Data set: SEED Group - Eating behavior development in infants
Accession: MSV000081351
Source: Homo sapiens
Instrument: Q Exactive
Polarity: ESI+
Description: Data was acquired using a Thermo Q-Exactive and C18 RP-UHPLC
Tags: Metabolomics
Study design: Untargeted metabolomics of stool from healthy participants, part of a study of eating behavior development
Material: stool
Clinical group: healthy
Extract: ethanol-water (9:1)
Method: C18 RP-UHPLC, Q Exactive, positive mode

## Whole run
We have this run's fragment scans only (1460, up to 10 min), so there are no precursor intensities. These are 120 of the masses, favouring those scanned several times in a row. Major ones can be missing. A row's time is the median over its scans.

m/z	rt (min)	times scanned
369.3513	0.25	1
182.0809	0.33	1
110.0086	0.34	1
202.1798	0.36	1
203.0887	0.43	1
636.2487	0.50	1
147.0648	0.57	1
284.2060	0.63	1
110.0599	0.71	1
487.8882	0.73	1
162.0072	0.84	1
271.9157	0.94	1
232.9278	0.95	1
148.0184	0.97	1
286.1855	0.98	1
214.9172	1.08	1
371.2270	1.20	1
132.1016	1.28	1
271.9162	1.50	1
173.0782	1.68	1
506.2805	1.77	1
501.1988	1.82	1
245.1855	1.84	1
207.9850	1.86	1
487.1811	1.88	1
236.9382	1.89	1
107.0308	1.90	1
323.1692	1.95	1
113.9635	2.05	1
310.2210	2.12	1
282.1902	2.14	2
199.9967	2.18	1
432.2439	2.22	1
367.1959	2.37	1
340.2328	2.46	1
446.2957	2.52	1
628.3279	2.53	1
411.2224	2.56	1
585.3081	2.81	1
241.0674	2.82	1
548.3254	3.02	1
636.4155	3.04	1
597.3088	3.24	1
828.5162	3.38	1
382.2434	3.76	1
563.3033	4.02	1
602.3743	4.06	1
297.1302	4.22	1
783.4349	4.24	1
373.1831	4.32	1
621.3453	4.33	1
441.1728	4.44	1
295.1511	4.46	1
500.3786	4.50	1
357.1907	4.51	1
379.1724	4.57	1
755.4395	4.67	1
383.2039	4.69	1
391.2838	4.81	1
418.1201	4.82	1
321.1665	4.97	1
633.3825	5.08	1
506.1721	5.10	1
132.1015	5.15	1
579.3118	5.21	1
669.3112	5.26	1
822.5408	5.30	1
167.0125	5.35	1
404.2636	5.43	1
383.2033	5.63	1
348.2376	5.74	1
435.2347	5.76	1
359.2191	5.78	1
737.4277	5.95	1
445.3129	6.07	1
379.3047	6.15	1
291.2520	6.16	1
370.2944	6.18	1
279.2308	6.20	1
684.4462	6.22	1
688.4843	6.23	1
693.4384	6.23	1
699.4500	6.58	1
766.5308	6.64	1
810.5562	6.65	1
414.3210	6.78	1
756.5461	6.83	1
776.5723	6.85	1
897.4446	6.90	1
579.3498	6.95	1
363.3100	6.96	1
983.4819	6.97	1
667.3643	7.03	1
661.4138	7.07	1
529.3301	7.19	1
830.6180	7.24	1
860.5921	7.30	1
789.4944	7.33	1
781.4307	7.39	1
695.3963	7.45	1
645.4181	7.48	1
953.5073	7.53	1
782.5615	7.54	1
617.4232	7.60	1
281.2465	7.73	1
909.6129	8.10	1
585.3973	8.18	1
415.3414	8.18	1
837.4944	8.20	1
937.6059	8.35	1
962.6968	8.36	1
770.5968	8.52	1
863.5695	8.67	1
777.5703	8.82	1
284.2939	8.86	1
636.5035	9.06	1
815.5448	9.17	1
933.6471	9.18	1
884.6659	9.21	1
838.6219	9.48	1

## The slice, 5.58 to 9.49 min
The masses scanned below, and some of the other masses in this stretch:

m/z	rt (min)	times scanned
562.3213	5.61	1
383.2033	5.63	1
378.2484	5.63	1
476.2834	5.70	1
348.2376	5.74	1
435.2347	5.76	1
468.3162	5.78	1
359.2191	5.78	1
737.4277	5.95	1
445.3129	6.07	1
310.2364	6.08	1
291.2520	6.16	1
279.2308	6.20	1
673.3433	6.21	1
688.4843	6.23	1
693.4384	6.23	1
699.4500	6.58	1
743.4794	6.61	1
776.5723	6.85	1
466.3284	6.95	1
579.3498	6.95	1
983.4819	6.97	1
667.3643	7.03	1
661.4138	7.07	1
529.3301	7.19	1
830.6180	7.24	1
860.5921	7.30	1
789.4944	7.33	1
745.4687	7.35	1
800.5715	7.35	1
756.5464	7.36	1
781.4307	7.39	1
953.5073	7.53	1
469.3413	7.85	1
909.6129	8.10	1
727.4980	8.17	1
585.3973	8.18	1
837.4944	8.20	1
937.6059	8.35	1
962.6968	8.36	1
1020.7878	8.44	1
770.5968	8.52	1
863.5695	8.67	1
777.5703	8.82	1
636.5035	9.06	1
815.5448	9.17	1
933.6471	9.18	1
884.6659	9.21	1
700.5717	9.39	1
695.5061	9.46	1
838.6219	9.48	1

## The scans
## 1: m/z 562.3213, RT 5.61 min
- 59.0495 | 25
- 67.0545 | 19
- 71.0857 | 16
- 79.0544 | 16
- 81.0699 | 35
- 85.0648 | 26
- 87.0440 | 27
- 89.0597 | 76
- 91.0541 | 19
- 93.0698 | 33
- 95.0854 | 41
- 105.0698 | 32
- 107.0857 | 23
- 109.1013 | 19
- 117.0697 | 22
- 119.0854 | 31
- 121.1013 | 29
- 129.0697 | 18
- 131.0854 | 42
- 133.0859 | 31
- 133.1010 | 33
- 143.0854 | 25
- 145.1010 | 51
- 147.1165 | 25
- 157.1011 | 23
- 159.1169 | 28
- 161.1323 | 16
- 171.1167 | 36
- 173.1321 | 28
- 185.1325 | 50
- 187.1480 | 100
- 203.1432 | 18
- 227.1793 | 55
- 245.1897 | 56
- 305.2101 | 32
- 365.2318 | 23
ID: Ion C27H48NO11+, likely [M+NH4]+ of C27H44O11; structure open.
Peak formulas, by exact mass:
  m/z 365.2318 C21H33O5+
  m/z 305.2101 C19H29O3+
  m/z 245.1897 C17H25O+
  m/z 227.1793 C17H23+
  m/z 203.1432 C14H19O+
  m/z 187.1480 C14H19+
  m/z 185.1325 C14H17+
  m/z 173.1321 C13H17+
  m/z 171.1167 C13H15+
  m/z 161.1323 C12H17+
  m/z 159.1169 C12H15+
  m/z 157.1011 C12H13+
  m/z 147.1165 C11H15+
  m/z 145.1010 C11H13+
  m/z 143.0854 C11H11+
  m/z 131.0854 C10H11+
  m/z 129.0697 C10H9+
  m/z 121.1013 C9H13+
  m/z 119.0854 C9H11+
  m/z 117.0697 C9H9+
  m/z 109.1013 C8H13+
  m/z 107.0857 C8H11+
  m/z 105.0698 C8H9+
  m/z 95.0854 C7H11+
  m/z 93.0698 C7H9+
  m/z 91.0541 C7H7+
  m/z 89.0597 C4H9O2+
  m/z 87.0440 C4H7O2+
  m/z 85.0648 C5H9O+
  m/z 81.0699 C6H9+
  m/z 79.0544 C6H7+
  m/z 71.0857 C5H11+
  m/z 67.0545 C5H7+
  m/z 59.0495 C3H7O+

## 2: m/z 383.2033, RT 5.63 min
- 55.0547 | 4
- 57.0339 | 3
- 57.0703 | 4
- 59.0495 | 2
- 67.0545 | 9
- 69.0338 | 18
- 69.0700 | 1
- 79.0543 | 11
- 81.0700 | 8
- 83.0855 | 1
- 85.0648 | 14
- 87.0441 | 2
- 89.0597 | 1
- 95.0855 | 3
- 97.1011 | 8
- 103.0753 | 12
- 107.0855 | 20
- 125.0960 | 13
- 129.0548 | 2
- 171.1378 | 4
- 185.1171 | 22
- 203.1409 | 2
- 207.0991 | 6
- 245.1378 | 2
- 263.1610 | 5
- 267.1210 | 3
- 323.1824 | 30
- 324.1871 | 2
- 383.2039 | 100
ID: Ion C18H32NaO7+, likely [M+Na]+ of C18H32O7; structure open.
Peak formulas, by exact mass:
  m/z 383.2039 C18H32NaO7+ precursor
  m/z 323.1824 C16H28NaO5+
  m/z 267.1210 C12H20NaO5+
  m/z 263.1610 C14H24NaO3+
  m/z 245.1378 C12H21O5+
  m/z 207.0991 C10H16NaO3+
  m/z 203.1409 C12H20NaO+
  m/z 185.1171 C10H17O3+
  m/z 171.1378 C10H19O2+
  m/z 129.0548 C6H9O3+
  m/z 125.0960 C8H13O+
  m/z 107.0855 C8H11+
  m/z 103.0753 C5H11O2+
  m/z 97.1011 C7H13+
  m/z 95.0855 C7H11+
  m/z 89.0597 C4H9O2+
  m/z 87.0441 C4H7O2+
  m/z 85.0648 C5H9O+
  m/z 83.0855 C6H11+
  m/z 81.0700 C6H9+
  m/z 79.0543 C6H7+
  m/z 69.0700 C5H9+
  m/z 69.0338 C4H5O+
  m/z 67.0545 C5H7+
  m/z 59.0495 C3H7O+
  m/z 57.0703 C4H9+
  m/z 57.0339 C3H5O+
  m/z 55.0547 C4H7+

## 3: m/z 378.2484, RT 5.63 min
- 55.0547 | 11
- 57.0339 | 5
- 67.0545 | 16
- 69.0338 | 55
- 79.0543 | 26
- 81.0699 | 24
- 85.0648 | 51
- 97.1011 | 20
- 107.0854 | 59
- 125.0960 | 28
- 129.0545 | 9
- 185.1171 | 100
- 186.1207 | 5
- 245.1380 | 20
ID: Appears at about the same time as scan 2, and the two masses fit one molecule, C18H32O7, as [M+Na]+ there and [M+NH4]+ here. So this ion is probably C18H36NO7+.
Peak formulas, by exact mass:
  m/z 245.1380 C12H21O5+
  m/z 185.1171 C10H17O3+
  m/z 129.0545 C6H9O3+
  m/z 125.0960 C8H13O+
  m/z 107.0854 C8H11+
  m/z 97.1011 C7H13+
  m/z 85.0648 C5H9O+
  m/z 81.0699 C6H9+
  m/z 79.0543 C6H7+
  m/z 69.0338 C4H5O+
  m/z 67.0545 C5H7+
  m/z 57.0339 C3H5O+
  m/z 55.0547 C4H7+

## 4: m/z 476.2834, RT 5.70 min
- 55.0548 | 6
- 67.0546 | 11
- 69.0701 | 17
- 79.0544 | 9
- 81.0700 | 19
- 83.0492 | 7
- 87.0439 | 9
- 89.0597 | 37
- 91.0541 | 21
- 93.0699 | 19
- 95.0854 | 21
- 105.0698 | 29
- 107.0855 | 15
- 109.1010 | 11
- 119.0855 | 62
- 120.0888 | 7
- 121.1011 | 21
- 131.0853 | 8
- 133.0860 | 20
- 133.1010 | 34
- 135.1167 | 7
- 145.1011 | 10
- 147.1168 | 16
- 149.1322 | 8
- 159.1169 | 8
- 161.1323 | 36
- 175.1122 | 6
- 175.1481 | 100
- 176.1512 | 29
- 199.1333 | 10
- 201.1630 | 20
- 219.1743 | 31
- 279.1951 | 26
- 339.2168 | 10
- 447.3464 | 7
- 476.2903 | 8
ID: Composition C21H43NNaO9+; not identified further. Another ion of the same compound would help confirm this.
Peak formulas, by exact mass:
  m/z 339.2168 C19H31O5+
  m/z 219.1743 C15H23O+
  m/z 201.1630 C15H21+
  m/z 199.1333 C11H19O3+
  m/z 175.1481 C13H19+
  m/z 175.1122 C12H15O+
  m/z 161.1323 C12H17+
  m/z 159.1169 C12H15+
  m/z 149.1322 C11H17+
  m/z 147.1168 C11H15+
  m/z 145.1011 C11H13+
  m/z 135.1167 C10H15+
  m/z 131.0853 C10H11+
  m/z 121.1011 C9H13+
  m/z 119.0855 C9H11+
  m/z 109.1010 C8H13+
  m/z 107.0855 C8H11+
  m/z 105.0698 C8H9+
  m/z 95.0854 C7H11+
  m/z 93.0699 C7H9+
  m/z 91.0541 C7H7+
  m/z 89.0597 C4H9O2+
  m/z 87.0439 C4H7O2+
  m/z 83.0492 C5H7O+
  m/z 81.0700 C6H9+
  m/z 79.0544 C6H7+
  m/z 69.0701 C5H9+
  m/z 67.0546 C5H7+
  m/z 55.0548 C4H7+

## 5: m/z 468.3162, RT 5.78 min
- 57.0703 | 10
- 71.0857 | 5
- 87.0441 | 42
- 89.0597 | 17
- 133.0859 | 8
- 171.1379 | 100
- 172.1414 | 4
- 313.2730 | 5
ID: Ion C22H46NO9+, likely [M+NH4]+ of C22H42O9; structure open.
Chance of each structure for C22H42O9 [M+NH4]+:
  CCCCC(CC)C(=O)OCCOCCOCCOCCOCCOCCOC(C)=O, p=5%
  CCCCCCCC(=O)OCCOCCOCCOCCOCCOCCC(=O)OC, p=4%
  CCCCCCCC(=O)OCCOCCOCCOCCOCCOCCOC(C)=O, p=4%
  other, p=87%
Peak formulas, by exact mass:
  m/z 313.2730 C19H37O3+
  m/z 171.1379 C10H19O2+
  m/z 89.0597 C4H9O2+
  m/z 87.0441 C4H7O2+
  m/z 71.0857 C5H11+
  m/z 57.0703 C4H9+

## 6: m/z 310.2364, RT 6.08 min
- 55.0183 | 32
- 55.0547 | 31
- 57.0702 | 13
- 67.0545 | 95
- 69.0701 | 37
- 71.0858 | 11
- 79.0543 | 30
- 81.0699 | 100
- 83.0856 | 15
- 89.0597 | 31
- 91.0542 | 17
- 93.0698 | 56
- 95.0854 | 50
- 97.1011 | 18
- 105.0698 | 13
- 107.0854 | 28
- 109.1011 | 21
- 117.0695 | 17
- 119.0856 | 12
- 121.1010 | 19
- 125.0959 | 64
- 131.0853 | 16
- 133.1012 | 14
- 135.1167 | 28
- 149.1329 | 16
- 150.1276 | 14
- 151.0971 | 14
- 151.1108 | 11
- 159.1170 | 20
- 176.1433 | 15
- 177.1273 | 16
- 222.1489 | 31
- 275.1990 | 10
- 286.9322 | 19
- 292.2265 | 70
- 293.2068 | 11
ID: Composition C18H32NO3+; not identified further.
Peak formulas, by exact mass:
  m/z 292.2265 C18H30NO2+
  m/z 275.1990 C18H27O2+
  m/z 222.1489 C13H20NO2+
  m/z 177.1273 C12H17O+
  m/z 176.1433 C12H18N+
  m/z 159.1170 C12H15+
  m/z 151.1108 C10H15O+
  m/z 150.1276 C10H16N+
  m/z 149.1329 C11H17+
  m/z 135.1167 C10H15+
  m/z 131.0853 C10H11+
  m/z 125.0959 C8H13O+
  m/z 121.1010 C9H13+
  m/z 119.0856 C9H11+
  m/z 117.0695 C9H9+
  m/z 109.1011 C8H13+
  m/z 107.0854 C8H11+
  m/z 105.0698 C8H9+
  m/z 97.1011 C7H13+
  m/z 95.0854 C7H11+
  m/z 93.0698 C7H9+
  m/z 91.0542 C7H7+
  m/z 83.0856 C6H11+
  m/z 81.0699 C6H9+
  m/z 79.0543 C6H7+
  m/z 71.0858 C5H11+
  m/z 69.0701 C5H9+
  m/z 67.0545 C5H7+
  m/z 57.0702 C4H9+
  m/z 55.0547 C4H7+
  m/z 55.0183 C3H3O+

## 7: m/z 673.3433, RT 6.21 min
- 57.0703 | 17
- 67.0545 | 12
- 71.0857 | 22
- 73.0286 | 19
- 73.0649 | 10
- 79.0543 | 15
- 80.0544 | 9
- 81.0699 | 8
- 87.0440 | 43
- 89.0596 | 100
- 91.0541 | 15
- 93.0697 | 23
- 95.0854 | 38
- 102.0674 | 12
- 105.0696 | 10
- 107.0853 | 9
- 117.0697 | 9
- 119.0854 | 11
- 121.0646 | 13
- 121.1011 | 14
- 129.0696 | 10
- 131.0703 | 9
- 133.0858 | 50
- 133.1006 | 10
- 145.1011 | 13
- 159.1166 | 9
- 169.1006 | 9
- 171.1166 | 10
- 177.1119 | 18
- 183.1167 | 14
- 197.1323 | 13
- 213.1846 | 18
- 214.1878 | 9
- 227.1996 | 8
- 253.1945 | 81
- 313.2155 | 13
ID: Candidate ion formulas, none certain: C33H53O14+ 0.33. Low-mass fragments fit 171.1166 C13H15+, 169.1006 C13H13+, 159.1166 C12H15+, 145.1011 C11H13+, 131.0703 C6H11O3+, 129.0696 C10H9+, 121.1011 C9H13+, 119.0854 C9H11+, 117.0697 C9H9+, 107.0853 C8H11+, 105.0696 C8H9+, 95.0854 C7H11+, 93.0697 C7H9+, 91.0541 C7H7+, 89.0596 C4H9O2+, 87.0440 C4H7O2+, 81.0699 C6H9+, 79.0543 C6H7+, 73.0649 C4H9O+, 73.0286 C3H5O2+, 71.0857 C5H11+, 67.0545 C5H7+, 57.0703 C4H9+. Often a marker: 91.0541 (benzyl or tropylium), 89.0596 (polyethylene glycol unit); isomers are possible.

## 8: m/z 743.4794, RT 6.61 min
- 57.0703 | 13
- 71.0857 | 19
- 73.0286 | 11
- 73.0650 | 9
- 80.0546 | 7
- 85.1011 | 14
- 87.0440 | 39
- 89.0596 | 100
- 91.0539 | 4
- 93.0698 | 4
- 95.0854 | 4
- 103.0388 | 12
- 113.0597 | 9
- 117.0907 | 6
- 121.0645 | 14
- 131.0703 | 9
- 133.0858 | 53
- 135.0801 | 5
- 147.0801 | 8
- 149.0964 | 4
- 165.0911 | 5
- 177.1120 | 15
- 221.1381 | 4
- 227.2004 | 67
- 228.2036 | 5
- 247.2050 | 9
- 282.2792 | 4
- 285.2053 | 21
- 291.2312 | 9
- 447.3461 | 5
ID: Ion C36H71O15+, likely [M+H]+ of C36H70O15; structure open. Likely class: Carboxylic acids and derivatives.
Chance of each structure for C36H70O15 [M+H]+:
  CCCCCCCCCCCC(=O)OCCOCCOCCOCCOCCOCCOCCOCCOCCOCCOCCOCC(=O)O, p=48%
  CCCCCCCCCCCC(=O)OCCOC(=O)COCCOCCOCCOCCOCCOCCOCCOCCOCCOCCO (in silico), p=4%
  other, p=48%
Peak formulas, by exact mass:
  m/z 291.2312 C19H31O2+
  m/z 285.2053 C16H29O4+
  m/z 247.2050 C17H27O+
  m/z 227.2004 C14H27O2+
  m/z 221.1381 C10H21O5+
  m/z 177.1120 C8H17O4+
  m/z 165.0911 C10H13O2+
  m/z 149.0964 C10H13O+
  m/z 147.0801 C10H11O+
  m/z 135.0801 C9H11O+
  m/z 131.0703 C6H11O3+
  m/z 121.0645 C8H9O+
  m/z 117.0907 C6H13O2+
  m/z 113.0597 C6H9O2+
  m/z 103.0388 C4H7O3+
  m/z 95.0854 C7H11+
  m/z 93.0698 C7H9+
  m/z 91.0539 C7H7+
  m/z 89.0596 C4H9O2+
  m/z 87.0440 C4H7O2+
  m/z 85.1011 C6H13+
  m/z 73.0650 C4H9O+
  m/z 73.0286 C3H5O2+
  m/z 71.0857 C5H11+
  m/z 57.0703 C4H9+

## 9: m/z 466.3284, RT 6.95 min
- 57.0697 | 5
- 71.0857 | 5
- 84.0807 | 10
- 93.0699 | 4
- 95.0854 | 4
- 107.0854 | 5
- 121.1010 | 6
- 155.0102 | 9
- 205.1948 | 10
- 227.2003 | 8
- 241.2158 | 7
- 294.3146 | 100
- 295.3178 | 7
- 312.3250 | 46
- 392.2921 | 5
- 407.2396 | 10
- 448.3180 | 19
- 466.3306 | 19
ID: Ion C23H49NO6P+, likely [M+H]+ of C23H48NO6P; structure open. Likely class: Glycerophospholipids.
Chance of each structure for C23H48NO6P [M+H]+:
  CCCCCCCCC=CCCCCCCCCNCCOP(=O)(O)OCC(O)CO (in silico), p=15%
  other, p=85%
Peak formulas, by exact mass:
  m/z 466.3306 C23H49NO6P+ precursor
  m/z 448.3180 C23H47NO5P+
  m/z 392.2921 C20H43NO4P+
  m/z 312.3250 C20H42NO+
  m/z 294.3146 C20H40N+
  m/z 241.2158 C15H29O2+
  m/z 227.2003 C14H27O2+
  m/z 205.1948 C15H25+
  m/z 155.0102 C3H8O5P+
  m/z 121.1010 C9H13+
  m/z 107.0854 C8H11+
  m/z 95.0854 C7H11+
  m/z 93.0699 C7H9+
  m/z 84.0807 C5H10N+
  m/z 71.0857 C5H11+
  m/z 57.0697 C4H9+

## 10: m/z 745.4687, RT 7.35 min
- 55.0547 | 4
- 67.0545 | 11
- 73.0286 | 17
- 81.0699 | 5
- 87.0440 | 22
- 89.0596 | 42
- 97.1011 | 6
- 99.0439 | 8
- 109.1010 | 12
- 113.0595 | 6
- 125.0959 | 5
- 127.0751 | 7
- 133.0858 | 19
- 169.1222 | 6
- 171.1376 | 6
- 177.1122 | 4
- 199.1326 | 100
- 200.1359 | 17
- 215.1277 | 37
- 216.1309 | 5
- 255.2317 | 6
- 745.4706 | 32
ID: Ion C37H70NaO13+, likely [M+Na]+ of C37H70O13; structure open. Another ion of the same compound would help confirm this.
Peak formulas, by exact mass:
  m/z 745.4706 C37H70NaO13+ precursor
  m/z 255.2317 C16H31O2+
  m/z 215.1277 C11H19O4+
  m/z 199.1326 C11H19O3+
  m/z 177.1122 C8H17O4+
  m/z 171.1376 C10H19O2+
  m/z 169.1222 C10H17O2+
  m/z 127.0751 C7H11O2+
  m/z 125.0959 C8H13O+
  m/z 113.0595 C6H9O2+
  m/z 109.1010 C8H13+
  m/z 99.0439 C5H7O2+
  m/z 97.1011 C7H13+
  m/z 89.0596 C4H9O2+
  m/z 87.0440 C4H7O2+
  m/z 81.0699 C6H9+
  m/z 73.0286 C3H5O2+
  m/z 67.0545 C5H7+
  m/z 55.0547 C4H7+

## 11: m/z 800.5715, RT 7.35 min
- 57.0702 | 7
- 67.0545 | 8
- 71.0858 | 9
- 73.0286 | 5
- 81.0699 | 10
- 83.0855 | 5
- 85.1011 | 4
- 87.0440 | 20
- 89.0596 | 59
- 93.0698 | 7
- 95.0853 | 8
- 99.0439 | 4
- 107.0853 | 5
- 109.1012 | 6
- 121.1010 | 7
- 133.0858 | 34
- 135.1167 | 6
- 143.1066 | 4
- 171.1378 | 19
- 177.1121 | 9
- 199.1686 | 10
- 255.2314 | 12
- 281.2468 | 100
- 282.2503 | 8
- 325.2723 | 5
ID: Ion C40H82NO14+, likely [M+NH4]+ of C40H78O14; structure open.
Chance of each structure for C40H78O14 [M+NH4]+:
  CCCCCCC=CCCCCCCCC(=O)OCCOCCOCCOCCOCCOCCOCCOCCOCCOCCOCCOCCO (in silico), p=13%
  CCCCCCC(O)CC=CCCCCCCCC(=O)OCCOCCOCCOCCOCCOCCOCCOCCOCCOCCOCCO (in silico), p=4%
  other, p=83%
Peak formulas, by exact mass:
  m/z 325.2723 C20H37O3+
  m/z 281.2468 C18H33O2+
  m/z 255.2314 C16H31O2+
  m/z 199.1686 C12H23O2+
  m/z 177.1121 C8H17O4+
  m/z 171.1378 C10H19O2+
  m/z 143.1066 C8H15O2+
  m/z 135.1167 C10H15+
  m/z 121.1010 C9H13+
  m/z 109.1012 C8H13+
  m/z 107.0853 C8H11+
  m/z 99.0439 C5H7O2+
  m/z 95.0853 C7H11+
  m/z 93.0698 C7H9+
  m/z 89.0596 C4H9O2+
  m/z 87.0440 C4H7O2+
  m/z 85.1011 C6H13+
  m/z 83.0855 C6H11+
  m/z 81.0699 C6H9+
  m/z 73.0286 C3H5O2+
  m/z 71.0858 C5H11+
  m/z 67.0545 C5H7+
  m/z 57.0702 C4H9+

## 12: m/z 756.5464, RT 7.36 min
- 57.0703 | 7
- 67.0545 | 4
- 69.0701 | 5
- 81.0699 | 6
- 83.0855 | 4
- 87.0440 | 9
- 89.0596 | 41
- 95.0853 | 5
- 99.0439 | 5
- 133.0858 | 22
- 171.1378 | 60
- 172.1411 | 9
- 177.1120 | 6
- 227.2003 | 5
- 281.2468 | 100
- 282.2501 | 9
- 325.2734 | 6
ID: Ion C38H78NO13+, likely [M+NH4]+ of C38H74O13; structure open. A better scan would help confirm this.
Peak formulas, by exact mass:
  m/z 325.2734 C20H37O3+
  m/z 281.2468 C18H33O2+
  m/z 227.2003 C14H27O2+
  m/z 177.1120 C8H17O4+
  m/z 171.1378 C10H19O2+
  m/z 99.0439 C5H7O2+
  m/z 95.0853 C7H11+
  m/z 89.0596 C4H9O2+
  m/z 87.0440 C4H7O2+
  m/z 83.0855 C6H11+
  m/z 81.0699 C6H9+
  m/z 69.0701 C5H9+
  m/z 67.0545 C5H7+
  m/z 57.0703 C4H9+

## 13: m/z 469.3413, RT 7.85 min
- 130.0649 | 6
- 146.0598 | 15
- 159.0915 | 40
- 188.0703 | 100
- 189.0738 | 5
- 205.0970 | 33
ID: Ion C29H45N2O3+, likely [M+H]+ of C29H44N2O3; structure open. Likely class: Carboxylic acids and derivatives.
Peak formulas, by exact mass:
  m/z 205.0970 C11H13N2O2+
  m/z 188.0703 C11H10NO2+
  m/z 159.0915 C10H11N2+
  m/z 146.0598 C9H8NO+
  m/z 130.0649 C9H8N+

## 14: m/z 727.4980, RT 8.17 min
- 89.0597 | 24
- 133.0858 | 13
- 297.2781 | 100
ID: Candidate ion formulas, none certain: C40H71O11+ 0.71. The first would be C40H70O11 as [M+H]+. Low-mass fragments fit 89.0597 C4H9O2+. Often a marker: 89.0597 (polyethylene glycol unit); isomers are possible.

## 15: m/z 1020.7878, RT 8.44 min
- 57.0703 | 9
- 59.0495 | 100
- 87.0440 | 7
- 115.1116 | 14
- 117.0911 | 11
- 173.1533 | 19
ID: Low-mass fragments fit 117.0911 C6H13O2+, 87.0440 C4H7O2+, 59.0495 C3H7O+, 57.0703 C4H9+.

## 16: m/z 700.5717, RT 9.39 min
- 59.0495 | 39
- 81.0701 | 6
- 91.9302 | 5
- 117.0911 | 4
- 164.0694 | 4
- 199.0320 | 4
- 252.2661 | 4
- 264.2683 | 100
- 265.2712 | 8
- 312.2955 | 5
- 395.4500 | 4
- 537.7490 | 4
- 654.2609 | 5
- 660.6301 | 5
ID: hexosylceramide; HexCer 18:1;O2/16:0; C40H77NO8; [M+H]+.
Peak formulas, by exact mass:
  m/z 264.2683 C18H34N+
  m/z 117.0911 C6H13O2+
  m/z 81.0701 C6H9+
  m/z 59.0495 C3H7O+

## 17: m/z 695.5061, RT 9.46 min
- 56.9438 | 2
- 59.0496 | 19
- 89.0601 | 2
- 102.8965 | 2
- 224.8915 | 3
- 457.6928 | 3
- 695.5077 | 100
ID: Candidate ion formulas, none certain: C40H71O9+ 0.12. Low-mass fragments fit 89.0601 C4H9O2+, 59.0496 C3H7O+.

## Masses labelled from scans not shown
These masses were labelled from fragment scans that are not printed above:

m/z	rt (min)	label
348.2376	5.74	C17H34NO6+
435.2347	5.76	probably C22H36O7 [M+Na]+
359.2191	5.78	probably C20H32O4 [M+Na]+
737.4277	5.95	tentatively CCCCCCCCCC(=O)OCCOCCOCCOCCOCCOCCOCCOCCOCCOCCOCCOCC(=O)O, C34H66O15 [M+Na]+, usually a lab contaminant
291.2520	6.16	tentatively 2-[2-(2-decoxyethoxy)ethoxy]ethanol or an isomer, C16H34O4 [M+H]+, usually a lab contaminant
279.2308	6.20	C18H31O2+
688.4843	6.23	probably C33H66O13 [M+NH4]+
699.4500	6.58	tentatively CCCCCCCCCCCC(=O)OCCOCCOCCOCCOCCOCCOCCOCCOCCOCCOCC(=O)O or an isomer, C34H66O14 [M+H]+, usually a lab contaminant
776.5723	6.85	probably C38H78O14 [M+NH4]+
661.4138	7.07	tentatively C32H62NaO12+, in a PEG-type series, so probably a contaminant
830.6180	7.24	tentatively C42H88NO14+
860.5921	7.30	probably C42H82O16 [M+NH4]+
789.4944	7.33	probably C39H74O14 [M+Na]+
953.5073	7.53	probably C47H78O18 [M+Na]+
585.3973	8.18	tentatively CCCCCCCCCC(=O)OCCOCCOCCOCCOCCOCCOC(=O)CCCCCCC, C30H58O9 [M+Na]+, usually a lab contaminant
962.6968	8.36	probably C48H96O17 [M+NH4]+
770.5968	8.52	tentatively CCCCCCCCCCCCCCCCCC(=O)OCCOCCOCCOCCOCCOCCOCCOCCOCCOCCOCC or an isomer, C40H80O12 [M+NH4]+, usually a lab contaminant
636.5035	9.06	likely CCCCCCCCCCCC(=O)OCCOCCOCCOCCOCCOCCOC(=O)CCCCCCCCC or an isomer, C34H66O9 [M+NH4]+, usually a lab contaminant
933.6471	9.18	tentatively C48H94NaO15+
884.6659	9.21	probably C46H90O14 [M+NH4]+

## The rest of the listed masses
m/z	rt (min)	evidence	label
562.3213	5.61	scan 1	probably C27H44O11 [M+NH4]+
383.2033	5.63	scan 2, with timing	probably [M+Na]+ of the molecule that gives 378.2484 (C18H32O7)
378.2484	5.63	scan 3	probably C18H32O7 [M+NH4]+
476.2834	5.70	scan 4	probably C21H43NNaO9+
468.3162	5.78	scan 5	probably C22H42O9 [M+NH4]+
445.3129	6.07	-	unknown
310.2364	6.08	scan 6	C18H32NO3+
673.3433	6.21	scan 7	unknown
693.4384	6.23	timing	probably [M+Na]+ of the molecule that gives 688.4843 (C33H66O13)
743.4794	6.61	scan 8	probably C36H70O15 [M+H]+
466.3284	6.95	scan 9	probably C23H48NO6P [M+H]+
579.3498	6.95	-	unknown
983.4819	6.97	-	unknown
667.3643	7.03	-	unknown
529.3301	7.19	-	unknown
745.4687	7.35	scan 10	probably C37H70O13 [M+Na]+
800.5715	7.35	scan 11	probably C40H78O14 [M+NH4]+
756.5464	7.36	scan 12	probably C38H74O13 [M+NH4]+
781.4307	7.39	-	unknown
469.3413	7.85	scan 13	probably C29H44N2O3 [M+H]+
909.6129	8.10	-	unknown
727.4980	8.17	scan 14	unknown
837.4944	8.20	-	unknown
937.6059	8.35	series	probably an ethoxylated polymer, one of a series 44.026 Da apart in neutral mass
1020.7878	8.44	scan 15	unknown
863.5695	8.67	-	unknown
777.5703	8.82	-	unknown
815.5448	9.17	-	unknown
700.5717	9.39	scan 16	HexCer 18:1;O2/16:0, C40H77NO8 [M+H]+
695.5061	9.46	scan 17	unknown
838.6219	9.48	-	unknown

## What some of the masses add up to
- At 5.63 min, 2 masses probably come from one molecule, C18H32O7: 378.2484 [M+NH4]+ and 383.2033 [M+Na]+.
- At 6.23 min, 2 masses probably come from one molecule, C33H66O13: 688.4843 [M+NH4]+ and 693.4384 [M+Na]+.